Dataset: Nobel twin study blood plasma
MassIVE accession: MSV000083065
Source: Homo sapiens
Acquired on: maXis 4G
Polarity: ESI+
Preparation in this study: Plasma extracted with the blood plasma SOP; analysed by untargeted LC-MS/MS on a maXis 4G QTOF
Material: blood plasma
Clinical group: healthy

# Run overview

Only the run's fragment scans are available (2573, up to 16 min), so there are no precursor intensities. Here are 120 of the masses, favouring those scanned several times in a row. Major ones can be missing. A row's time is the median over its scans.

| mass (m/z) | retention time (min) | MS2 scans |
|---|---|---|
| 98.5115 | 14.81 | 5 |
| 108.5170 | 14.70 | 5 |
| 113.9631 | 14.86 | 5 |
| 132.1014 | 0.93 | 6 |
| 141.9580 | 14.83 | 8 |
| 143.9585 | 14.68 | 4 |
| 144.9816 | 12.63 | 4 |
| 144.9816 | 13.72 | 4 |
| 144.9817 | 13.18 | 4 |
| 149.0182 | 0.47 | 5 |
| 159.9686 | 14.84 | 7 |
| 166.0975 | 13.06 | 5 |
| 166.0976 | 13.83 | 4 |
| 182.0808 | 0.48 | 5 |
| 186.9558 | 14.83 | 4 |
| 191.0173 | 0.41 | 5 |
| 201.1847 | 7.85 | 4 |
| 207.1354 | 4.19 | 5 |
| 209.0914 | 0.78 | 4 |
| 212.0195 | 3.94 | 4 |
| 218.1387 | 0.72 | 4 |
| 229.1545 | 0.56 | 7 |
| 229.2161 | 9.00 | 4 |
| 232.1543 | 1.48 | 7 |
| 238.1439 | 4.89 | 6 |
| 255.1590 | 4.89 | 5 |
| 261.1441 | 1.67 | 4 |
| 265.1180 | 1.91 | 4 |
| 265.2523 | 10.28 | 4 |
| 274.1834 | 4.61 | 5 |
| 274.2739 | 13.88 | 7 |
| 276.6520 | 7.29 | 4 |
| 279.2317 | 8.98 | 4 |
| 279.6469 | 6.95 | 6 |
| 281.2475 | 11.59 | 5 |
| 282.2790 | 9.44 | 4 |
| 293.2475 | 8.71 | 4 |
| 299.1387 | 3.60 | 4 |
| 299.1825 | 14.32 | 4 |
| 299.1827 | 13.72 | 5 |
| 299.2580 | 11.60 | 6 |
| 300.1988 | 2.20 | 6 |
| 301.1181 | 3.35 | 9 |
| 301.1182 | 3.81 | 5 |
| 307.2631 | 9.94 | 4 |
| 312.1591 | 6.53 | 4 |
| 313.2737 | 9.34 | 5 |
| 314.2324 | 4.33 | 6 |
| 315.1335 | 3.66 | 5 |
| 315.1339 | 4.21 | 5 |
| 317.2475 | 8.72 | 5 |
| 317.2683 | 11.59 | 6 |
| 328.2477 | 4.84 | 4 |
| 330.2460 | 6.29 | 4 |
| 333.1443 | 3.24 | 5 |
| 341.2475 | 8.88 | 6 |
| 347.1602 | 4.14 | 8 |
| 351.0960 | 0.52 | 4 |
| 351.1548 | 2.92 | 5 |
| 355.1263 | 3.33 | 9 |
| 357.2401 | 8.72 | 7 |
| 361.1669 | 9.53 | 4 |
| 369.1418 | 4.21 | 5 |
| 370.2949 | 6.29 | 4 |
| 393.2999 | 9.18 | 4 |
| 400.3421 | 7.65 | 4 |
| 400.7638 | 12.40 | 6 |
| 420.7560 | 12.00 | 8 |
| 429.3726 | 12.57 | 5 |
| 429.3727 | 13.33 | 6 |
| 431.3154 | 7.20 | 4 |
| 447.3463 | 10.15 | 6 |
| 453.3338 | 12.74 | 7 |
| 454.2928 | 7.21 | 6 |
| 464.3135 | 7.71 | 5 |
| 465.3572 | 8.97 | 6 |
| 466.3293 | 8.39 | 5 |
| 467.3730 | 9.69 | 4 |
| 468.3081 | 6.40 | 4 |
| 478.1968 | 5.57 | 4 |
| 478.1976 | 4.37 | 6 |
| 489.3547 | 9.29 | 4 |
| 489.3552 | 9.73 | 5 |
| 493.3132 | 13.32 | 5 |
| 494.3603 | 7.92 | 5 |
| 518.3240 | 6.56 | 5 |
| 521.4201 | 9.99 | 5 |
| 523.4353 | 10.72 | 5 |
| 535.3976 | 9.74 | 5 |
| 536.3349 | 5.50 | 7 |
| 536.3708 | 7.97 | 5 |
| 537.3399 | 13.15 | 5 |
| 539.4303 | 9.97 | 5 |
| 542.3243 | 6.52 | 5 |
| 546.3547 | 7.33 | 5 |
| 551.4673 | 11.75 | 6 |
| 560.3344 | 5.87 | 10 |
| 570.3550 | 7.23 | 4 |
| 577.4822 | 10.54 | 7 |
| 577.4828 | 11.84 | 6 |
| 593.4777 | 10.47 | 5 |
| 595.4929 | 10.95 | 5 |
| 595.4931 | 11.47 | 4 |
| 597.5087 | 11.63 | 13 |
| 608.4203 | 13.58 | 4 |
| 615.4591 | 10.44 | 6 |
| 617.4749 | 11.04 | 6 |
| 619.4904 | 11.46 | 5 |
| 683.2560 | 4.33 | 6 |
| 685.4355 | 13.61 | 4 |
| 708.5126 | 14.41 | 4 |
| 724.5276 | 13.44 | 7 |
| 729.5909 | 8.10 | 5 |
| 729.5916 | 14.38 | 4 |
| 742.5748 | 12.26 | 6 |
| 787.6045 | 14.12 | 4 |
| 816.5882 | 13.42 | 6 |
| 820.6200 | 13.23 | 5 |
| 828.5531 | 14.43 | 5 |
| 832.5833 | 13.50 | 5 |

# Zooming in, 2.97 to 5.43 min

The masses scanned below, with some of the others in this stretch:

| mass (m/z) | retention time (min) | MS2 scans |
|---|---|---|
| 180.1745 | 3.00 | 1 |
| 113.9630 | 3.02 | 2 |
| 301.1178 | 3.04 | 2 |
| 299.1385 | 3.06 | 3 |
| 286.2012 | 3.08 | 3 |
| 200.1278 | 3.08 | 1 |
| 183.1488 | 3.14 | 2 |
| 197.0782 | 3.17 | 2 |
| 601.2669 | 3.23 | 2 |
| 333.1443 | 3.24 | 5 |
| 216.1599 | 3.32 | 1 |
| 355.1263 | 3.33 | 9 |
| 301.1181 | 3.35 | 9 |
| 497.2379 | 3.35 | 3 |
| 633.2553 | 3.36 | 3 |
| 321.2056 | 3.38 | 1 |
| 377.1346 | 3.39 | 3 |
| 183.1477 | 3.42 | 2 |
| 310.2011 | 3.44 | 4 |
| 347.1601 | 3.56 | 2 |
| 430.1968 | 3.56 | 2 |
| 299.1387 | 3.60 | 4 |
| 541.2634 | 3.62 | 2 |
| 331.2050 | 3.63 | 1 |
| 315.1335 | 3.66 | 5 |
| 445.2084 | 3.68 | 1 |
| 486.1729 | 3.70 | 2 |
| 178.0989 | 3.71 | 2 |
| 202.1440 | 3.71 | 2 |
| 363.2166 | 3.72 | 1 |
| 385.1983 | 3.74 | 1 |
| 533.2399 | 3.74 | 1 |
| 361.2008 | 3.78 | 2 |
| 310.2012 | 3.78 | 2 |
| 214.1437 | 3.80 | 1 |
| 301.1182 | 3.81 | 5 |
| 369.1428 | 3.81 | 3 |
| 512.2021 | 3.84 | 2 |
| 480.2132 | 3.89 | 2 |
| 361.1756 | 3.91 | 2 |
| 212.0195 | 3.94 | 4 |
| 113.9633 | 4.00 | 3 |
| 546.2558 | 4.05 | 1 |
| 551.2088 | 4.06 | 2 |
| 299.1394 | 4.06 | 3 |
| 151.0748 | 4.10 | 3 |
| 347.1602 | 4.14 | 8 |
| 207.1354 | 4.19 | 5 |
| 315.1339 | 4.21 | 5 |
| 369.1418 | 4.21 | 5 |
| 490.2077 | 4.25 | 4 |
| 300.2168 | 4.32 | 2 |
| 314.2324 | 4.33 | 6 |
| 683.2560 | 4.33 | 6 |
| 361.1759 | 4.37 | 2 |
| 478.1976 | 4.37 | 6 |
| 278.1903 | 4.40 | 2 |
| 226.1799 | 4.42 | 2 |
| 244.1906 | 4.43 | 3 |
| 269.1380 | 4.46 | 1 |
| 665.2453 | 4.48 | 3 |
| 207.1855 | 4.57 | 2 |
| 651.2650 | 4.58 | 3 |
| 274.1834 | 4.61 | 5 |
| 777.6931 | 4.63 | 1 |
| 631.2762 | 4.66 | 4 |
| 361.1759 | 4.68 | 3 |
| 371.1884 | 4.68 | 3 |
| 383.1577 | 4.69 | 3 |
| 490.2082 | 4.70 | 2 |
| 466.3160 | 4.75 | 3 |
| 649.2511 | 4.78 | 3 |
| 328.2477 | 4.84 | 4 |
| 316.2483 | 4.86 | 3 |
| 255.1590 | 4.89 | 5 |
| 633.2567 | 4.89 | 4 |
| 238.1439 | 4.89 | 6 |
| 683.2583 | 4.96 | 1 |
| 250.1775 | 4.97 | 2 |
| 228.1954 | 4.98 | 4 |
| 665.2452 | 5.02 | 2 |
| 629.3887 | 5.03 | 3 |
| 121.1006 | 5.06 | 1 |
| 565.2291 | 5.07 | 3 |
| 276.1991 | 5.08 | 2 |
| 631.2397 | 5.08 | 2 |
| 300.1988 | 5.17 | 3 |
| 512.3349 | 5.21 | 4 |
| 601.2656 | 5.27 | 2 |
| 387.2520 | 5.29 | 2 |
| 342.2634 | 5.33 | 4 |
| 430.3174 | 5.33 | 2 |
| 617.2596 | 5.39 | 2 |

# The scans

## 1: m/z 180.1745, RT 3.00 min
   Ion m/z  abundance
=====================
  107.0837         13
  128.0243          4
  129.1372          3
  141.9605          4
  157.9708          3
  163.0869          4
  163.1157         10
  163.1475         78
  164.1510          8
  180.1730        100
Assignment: Best ion formula, uncertain: C12H22N+. This spectrum alone may not be enough to confirm it.
Peaks: m/z 163.1475 C12H19+ (loss of NH3) | m/z 180.1730 precursor

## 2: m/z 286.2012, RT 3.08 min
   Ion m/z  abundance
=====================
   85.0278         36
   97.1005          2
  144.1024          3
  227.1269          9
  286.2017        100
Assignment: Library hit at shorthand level: CAR 8:1 | C15H27NO4 | [M+H]+. Belongs to acylcarnitine.
Peaks: m/z 85.0278 C4H5O2+ | m/z 97.1005 C7H13+ | m/z 227.1269 C12H19O4+ (loss of C3H9N) | m/z 286.2017 precursor

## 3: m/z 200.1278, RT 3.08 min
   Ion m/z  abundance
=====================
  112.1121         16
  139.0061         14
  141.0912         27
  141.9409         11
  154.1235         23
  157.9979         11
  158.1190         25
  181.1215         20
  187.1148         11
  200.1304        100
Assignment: By mass alone: 112.1121 C7H14N+.

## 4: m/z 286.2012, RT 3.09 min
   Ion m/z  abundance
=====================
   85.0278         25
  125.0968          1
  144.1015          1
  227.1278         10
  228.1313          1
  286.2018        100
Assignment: [M+H]+ of CAR 8:1, C15H27NO4; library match, given at the level the spectrum supports. Compound class: acylcarnitine.
Peaks: m/z 85.0278 C4H5O2+ | m/z 144.1015 C7H14NO2+ | m/z 286.2018 precursor

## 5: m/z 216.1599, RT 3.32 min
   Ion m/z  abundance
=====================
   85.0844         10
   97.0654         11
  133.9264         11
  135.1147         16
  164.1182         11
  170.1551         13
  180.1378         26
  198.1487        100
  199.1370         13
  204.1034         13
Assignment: Ion formula C11H22NO3+; adduct and structure open.
Peaks: m/z 164.1182 C11H16O+• | m/z 180.1378 C11H18NO+ (loss of 2 H2O) | m/z 198.1487 C11H20NO2+ (loss of H2O)

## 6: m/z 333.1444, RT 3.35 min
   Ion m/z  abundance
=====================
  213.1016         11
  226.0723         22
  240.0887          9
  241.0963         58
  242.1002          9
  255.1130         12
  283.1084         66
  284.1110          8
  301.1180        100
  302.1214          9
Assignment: C17H21N2O5+; most likely C17H20N2O5 as [M+H]+. No structure assigned.
Peaks: m/z 213.1016 C13H13N2O+ | m/z 226.0723 C13H10N2O2+• | m/z 241.0963 C14H13N2O2+ (loss of C3H8O3) | m/z 301.1180 C16H17N2O4+ (loss of CH4O)

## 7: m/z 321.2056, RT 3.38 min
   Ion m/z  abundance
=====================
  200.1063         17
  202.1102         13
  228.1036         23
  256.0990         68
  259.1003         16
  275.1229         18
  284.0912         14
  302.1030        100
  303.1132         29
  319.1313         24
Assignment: Best ion formula, uncertain: C19H29O4+. Some main peaks are unassigned, so the spectrum may be mixed.

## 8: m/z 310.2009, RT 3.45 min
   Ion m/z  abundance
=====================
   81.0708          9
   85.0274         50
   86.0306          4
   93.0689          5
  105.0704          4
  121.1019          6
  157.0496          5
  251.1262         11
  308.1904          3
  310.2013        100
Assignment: acylcarnitine; CAR 10:3; C17H27NO4; [M+H]+.
Peaks: m/z 85.0274 C4H5O2+ | m/z 93.0689 C7H9+ | m/z 157.0496 C7H9O4+ | m/z 251.1262 C14H19O4+ (loss of C3H9N) | m/z 310.2013 precursor

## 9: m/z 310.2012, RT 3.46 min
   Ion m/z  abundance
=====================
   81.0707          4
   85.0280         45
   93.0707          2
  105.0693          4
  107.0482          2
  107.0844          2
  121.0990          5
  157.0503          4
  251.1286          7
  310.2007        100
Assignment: Ion formula C17H28NO4+; adduct and structure open. Likely class: Fatty Acyls.
Peaks: m/z 85.0280 C4H5O2+ | m/z 105.0693 C8H9+ | m/z 107.0482 C7H7O+ | m/z 107.0844 C8H11+ | m/z 310.2007 precursor

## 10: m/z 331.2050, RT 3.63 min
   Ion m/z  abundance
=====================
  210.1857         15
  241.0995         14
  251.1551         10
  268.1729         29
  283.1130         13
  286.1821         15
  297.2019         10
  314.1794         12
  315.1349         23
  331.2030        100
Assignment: Losses from the precursor: CH3NO to 286.1821.

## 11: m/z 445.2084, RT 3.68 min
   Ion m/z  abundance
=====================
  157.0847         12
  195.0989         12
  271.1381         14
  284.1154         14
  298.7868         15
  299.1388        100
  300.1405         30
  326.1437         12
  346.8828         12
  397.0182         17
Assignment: Best ion formula, uncertain: C22H29N4O6+.

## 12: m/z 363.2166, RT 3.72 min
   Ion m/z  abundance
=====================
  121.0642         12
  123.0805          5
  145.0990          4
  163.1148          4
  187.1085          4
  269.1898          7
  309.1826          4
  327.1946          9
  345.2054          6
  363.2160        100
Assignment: Likely Hydrocortisone, CC12CCC(=O)C=C1CCC1C2C(O)CC2(C)C1CCC2(O)C(=O)CO or a close isomer (C21H30O5, [M+H]+).

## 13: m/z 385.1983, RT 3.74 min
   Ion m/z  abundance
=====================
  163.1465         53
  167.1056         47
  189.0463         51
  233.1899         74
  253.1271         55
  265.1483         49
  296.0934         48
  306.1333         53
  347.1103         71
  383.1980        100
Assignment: Comes out with scan 12, and the two masses fit one molecule, C21H30O5, as [M+H]+ there and [M+Na]+ here. The ion is then C21H30NaO5+.

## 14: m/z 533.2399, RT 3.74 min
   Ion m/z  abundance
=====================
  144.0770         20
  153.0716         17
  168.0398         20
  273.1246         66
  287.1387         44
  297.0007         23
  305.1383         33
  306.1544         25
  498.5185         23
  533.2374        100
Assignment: By mass alone: 168.0398 C6H6N3O3+.

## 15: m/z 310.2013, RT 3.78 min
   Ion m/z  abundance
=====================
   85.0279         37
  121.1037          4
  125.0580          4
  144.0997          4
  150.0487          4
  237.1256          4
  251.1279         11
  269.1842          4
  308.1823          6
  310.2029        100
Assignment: Fragments are those of a acylcarnitine. Mass fits CAR 10:3, C17H27NO4, as [M+H]+.
Peaks: m/z 85.0279 C4H5O2+ | m/z 310.2029 precursor

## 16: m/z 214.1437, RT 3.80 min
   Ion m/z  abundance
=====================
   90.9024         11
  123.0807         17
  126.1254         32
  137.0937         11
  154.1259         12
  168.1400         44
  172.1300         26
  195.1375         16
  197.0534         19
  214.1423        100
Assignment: Best ion formula, uncertain: C11H20NO3+.

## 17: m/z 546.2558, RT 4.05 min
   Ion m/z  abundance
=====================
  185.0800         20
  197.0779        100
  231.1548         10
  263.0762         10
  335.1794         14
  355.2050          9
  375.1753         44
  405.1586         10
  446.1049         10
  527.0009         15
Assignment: Best ion formula, uncertain: C25H40NO12+. Another ion of the same compound would help confirm this. Some main peaks are unassigned, so the spectrum may be mixed.

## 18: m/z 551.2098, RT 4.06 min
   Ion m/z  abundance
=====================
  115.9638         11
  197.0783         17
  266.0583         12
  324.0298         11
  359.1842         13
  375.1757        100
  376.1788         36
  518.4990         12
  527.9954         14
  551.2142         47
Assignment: Ion formula C25H36NaO12+; adduct and structure open.
Peaks: m/z 197.0783 C8H14NaO4+ | m/z 324.0298 C10H12O12+• | m/z 359.1842 C21H27O5+ | m/z 375.1757 C19H28NaO6+

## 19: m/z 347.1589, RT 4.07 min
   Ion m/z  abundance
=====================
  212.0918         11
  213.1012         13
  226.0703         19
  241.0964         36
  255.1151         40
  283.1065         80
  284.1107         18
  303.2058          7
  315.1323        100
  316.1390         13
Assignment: C18H23N2O5+; most likely C18H22N2O5 as [M+H]+. No structure assigned.
Peaks: m/z 213.1012 C13H13N2O+ | m/z 226.0703 C10H12NO5+ | m/z 241.0964 C14H13N2O2+ | m/z 283.1065 C16H15N2O3+ | m/z 315.1323 C17H19N2O4+ (loss of CH4O) | m/z 316.1390 C17H20N2O4+•

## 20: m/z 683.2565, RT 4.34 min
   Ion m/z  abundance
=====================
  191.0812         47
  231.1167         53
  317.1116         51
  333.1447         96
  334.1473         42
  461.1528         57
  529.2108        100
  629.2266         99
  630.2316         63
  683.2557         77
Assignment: Best formula C28H36F2N8O10 as [M+H]+; not identified further.
Peaks: m/z 629.2266 C28H31F2N8O7+ (loss of 3 H2O) | m/z 630.2316 C25H34F2N7O10+ (loss of C3H3N) | m/z 683.2557 precursor

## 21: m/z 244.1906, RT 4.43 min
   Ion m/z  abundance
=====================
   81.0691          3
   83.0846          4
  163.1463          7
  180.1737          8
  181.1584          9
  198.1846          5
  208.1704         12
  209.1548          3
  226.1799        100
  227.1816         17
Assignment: C13H26NO3+; most likely C13H25NO3 as [M+H]+. No structure assigned.
Peaks: m/z 180.1737 C12H22N+ (loss of CH2O2 + H2O) | m/z 181.1584 C12H21O+ (loss of CH5NO2) | m/z 198.1846 C12H24NO+ (loss of CH2O2) | m/z 226.1799 C13H24NO2+ (loss of H2O)

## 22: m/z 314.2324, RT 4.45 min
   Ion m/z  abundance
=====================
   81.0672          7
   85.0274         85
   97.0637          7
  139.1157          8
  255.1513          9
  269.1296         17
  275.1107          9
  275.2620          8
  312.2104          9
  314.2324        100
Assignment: Ion formula C17H32NO4+; adduct and structure open.
Peaks: m/z 85.0274 C4H5O2+ | m/z 97.0637 C6H9O+ | m/z 314.2324 precursor

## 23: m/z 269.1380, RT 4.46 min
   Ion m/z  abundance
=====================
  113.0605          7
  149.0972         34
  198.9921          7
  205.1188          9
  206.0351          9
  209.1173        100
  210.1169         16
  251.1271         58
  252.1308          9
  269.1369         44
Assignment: C14H21O5+; most likely C14H20O5 as [M+H]+. No structure assigned.

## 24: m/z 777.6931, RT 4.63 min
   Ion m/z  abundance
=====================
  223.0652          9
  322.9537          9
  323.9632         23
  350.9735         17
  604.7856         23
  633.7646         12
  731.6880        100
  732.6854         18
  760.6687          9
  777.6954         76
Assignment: C15H11I4NO4, [M+H]+: Thyroxine or an isomer (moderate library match). NC(Cc1cc(I)c(Oc2cc(I)c(O)c(I)c2)c(I)c1)C(=O)O. Compound class: Carboxylic acids and derivatives.

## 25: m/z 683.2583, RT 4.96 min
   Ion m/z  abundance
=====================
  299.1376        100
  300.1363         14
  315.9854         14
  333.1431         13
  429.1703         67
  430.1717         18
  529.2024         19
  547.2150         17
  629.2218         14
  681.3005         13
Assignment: Not annotated.

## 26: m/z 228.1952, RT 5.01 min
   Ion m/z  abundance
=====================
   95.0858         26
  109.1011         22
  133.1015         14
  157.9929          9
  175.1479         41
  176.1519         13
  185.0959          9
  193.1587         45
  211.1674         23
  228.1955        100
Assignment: Ion formula C13H26NO2+; adduct and structure open.
Peaks: m/z 95.0858 C7H11+ | m/z 109.1011 C8H13+ | m/z 133.1015 C10H13+ | m/z 175.1479 C13H19+ (loss of 2 H2O + NH3) | m/z 193.1587 C13H21O+ (loss of H2O + NH3) | m/z 211.1674 C13H23O2+ (loss of NH3) | m/z 228.1955 precursor

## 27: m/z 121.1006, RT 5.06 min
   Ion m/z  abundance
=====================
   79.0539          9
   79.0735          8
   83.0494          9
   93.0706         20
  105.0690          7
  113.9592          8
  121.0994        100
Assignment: Ion formula C9H13+; adduct and structure open. Possibly formed in the source.

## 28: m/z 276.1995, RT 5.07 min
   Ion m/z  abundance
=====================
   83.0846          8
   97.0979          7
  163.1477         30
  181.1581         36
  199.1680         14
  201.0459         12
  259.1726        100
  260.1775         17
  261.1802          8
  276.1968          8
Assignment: Losses from the precursor: NH3 to 259.1726. By mass alone: 83.0846 C6H11+.

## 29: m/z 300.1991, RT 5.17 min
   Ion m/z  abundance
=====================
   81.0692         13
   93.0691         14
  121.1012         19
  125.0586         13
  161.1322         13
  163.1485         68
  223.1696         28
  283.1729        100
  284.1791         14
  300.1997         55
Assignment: By mass alone: 121.1012 C9H13+, 93.0691 C7H9+, 81.0692 C6H9+.

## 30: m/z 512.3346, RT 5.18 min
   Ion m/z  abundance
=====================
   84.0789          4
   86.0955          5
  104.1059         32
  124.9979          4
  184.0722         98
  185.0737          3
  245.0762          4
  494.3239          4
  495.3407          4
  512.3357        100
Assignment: By mass alone: 104.1059 C5H14NO+, 86.0955 C5H12N+. Often a marker: 104.1059 (choline); isomers are possible.

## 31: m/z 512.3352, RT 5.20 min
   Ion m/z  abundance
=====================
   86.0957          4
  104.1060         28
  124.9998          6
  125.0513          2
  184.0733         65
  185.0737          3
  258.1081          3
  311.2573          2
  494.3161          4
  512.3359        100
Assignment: By mass alone: 104.1060 C5H14NO+, 86.0957 C5H12N+. Often a marker: 104.1060 (choline); isomers are possible.

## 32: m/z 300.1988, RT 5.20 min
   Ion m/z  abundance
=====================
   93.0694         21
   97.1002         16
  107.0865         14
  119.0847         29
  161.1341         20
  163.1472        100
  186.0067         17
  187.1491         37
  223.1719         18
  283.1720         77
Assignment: Best ion formula, uncertain: C16H30NO2S+.
Peaks: m/z 93.0694 C7H9+ | m/z 97.1002 C7H13+ | m/z 119.0847 C9H11+ | m/z 163.1472 C12H19+ | m/z 283.1720 C16H27O2S+ (loss of NH3)

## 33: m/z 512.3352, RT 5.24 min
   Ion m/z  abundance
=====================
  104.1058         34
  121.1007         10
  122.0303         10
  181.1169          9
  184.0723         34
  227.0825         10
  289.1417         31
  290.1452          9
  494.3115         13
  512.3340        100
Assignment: Best ion formula, uncertain: C24H51NO8P+.

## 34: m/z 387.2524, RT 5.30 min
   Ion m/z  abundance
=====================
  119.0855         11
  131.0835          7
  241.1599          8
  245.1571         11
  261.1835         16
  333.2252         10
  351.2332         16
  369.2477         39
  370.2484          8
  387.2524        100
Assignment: Best ion formula, uncertain: C24H35O4+.

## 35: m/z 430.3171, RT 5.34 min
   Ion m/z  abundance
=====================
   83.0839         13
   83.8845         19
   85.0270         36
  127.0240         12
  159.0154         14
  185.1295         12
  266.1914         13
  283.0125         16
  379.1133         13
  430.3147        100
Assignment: Best ion formula, uncertain: C23H44NO6+. This scan alone may not settle the call.

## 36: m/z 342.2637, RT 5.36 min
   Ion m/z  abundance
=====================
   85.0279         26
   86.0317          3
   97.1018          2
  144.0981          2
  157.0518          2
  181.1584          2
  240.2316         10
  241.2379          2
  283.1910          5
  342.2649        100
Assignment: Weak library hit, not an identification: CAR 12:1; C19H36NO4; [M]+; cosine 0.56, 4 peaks. Ranked ion formulas (unconfirmed): C19H36NO4+ 0.59. If C19H36NO4+: assigned product ions: 240.2316 C15H30NO+, 181.1584 C12H21O+, 85.0279 C4H5O2+.

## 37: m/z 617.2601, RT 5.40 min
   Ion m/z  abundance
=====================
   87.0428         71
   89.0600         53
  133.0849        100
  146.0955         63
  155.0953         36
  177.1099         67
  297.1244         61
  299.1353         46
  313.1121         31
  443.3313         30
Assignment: Best ion formula, uncertain: C33H37N4O8+. This scan alone may not settle the call.
Peaks: m/z 87.0428 C4H7O2+ | m/z 146.0955 C10H12N+ | m/z 297.1244 C20H15N3+• | m/z 299.1353 C14H21NO6+• | m/z 313.1121 C12H17N4O6+

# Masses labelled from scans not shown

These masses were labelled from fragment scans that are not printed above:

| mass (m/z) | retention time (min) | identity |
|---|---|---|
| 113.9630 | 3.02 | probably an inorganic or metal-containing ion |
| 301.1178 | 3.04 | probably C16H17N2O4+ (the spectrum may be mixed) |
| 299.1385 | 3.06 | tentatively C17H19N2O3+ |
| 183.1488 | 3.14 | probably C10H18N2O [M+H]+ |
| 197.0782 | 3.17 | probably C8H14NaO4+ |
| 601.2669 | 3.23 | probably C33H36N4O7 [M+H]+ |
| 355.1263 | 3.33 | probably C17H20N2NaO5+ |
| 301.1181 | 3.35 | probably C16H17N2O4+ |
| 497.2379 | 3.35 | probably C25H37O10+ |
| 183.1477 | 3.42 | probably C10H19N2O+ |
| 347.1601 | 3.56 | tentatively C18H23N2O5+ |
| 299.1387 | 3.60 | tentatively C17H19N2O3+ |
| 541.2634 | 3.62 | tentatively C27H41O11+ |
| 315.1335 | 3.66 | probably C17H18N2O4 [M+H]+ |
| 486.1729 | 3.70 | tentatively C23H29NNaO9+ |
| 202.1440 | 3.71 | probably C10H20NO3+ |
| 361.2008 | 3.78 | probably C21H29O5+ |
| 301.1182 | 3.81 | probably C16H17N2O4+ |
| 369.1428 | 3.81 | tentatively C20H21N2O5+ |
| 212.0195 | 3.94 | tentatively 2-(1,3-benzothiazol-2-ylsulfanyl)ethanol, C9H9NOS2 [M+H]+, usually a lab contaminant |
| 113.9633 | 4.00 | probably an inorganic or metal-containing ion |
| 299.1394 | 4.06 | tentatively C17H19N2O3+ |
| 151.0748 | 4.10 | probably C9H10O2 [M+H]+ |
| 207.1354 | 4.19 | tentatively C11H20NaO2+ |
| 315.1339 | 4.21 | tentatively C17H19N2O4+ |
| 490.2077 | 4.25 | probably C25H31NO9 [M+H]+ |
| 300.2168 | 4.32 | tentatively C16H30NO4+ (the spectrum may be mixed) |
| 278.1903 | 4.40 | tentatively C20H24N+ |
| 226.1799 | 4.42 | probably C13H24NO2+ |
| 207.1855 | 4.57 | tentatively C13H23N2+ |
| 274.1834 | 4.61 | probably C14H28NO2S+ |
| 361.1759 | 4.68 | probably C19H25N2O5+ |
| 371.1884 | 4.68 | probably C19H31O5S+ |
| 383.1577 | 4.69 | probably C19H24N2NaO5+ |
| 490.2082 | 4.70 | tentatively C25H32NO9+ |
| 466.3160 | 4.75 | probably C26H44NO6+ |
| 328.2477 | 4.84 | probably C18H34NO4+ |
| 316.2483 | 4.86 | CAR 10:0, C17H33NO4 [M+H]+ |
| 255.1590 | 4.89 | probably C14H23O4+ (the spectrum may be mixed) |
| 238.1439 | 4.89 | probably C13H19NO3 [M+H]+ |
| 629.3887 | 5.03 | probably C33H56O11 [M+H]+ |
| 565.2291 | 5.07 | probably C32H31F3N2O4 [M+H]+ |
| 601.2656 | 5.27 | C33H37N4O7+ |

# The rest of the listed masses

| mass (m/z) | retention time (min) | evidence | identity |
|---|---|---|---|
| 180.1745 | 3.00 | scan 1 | tentatively C12H22N+ |
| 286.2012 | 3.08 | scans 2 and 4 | putatively CAR 8:1, C15H27NO4 [M+H]+ |
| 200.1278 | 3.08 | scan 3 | unknown |
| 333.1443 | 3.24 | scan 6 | probably C17H20N2O5 [M+H]+ |
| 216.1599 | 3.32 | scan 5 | C11H22NO3+ |
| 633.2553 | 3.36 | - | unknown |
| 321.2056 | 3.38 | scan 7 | tentatively C19H29O4+ (the spectrum may be mixed) |
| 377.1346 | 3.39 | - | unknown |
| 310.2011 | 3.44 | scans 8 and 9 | CAR 10:3, C17H27NO4 [M+H]+ |
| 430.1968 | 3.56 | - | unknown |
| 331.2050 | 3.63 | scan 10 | unknown |
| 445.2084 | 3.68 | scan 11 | tentatively C22H29N4O6+ |
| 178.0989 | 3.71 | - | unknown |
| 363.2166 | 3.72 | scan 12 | likely Hydrocortisone or an isomer, C21H30O5 [M+H]+ |
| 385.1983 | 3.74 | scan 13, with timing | probably [M+Na]+ of the molecule that gives 363.2166 (likely Hydrocortisone or an isomer) |
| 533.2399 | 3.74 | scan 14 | unknown |
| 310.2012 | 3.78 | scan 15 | CAR 10:3, C17H27NO4 [M+H]+ |
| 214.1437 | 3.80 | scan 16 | tentatively C11H20NO3+ |
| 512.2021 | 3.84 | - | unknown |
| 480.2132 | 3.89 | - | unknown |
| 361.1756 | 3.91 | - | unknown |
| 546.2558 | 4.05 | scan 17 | tentatively C25H40NO12+ (the spectrum may be mixed) |
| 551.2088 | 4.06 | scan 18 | C25H36NaO12+ |
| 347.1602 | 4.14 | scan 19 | probably C18H22N2O5 [M+H]+ |
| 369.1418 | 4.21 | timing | probably [M+Na]+ of the molecule that gives 347.1602 (C18H22N2O5) |
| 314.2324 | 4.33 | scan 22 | C17H32NO4+ |
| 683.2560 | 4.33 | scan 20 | probably C28H36F2N8O10 [M+H]+ |
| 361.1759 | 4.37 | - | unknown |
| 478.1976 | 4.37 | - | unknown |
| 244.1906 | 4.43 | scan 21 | probably C13H25NO3 [M+H]+ |
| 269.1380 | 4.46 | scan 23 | probably C14H20O5 [M+H]+ |
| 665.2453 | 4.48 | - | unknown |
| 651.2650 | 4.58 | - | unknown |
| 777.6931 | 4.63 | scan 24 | tentatively Thyroxine or an isomer, C15H11I4NO4 [M+H]+ |
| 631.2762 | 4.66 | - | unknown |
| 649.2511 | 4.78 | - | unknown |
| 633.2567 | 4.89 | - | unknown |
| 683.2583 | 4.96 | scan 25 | unknown |
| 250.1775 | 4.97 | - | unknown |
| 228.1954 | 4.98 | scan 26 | C13H26NO2+ |
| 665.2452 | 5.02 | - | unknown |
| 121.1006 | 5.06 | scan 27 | probably C9H13+ |
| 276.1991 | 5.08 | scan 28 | unknown |
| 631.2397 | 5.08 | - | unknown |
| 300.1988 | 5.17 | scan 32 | tentatively C16H30NO2S+ |
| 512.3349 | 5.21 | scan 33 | tentatively C24H51NO8P+ |
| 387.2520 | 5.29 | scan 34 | tentatively C24H35O4+ |
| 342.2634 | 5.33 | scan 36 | unknown |
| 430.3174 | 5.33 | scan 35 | tentatively C23H44NO6+ |
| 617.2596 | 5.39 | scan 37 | tentatively C33H37N4O8+ |

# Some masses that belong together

- At 3.72 min, 2 masses probably come from one molecule, likely Hydrocortisone or an isomer (C21H30O5): 363.2166 [M+H]+ and 385.1983 [M+Na]+.
- At 4.14 min, 2 masses probably come from one molecule, C18H22N2O5: 347.1602 [M+H]+ and 369.1418 [M+Na]+.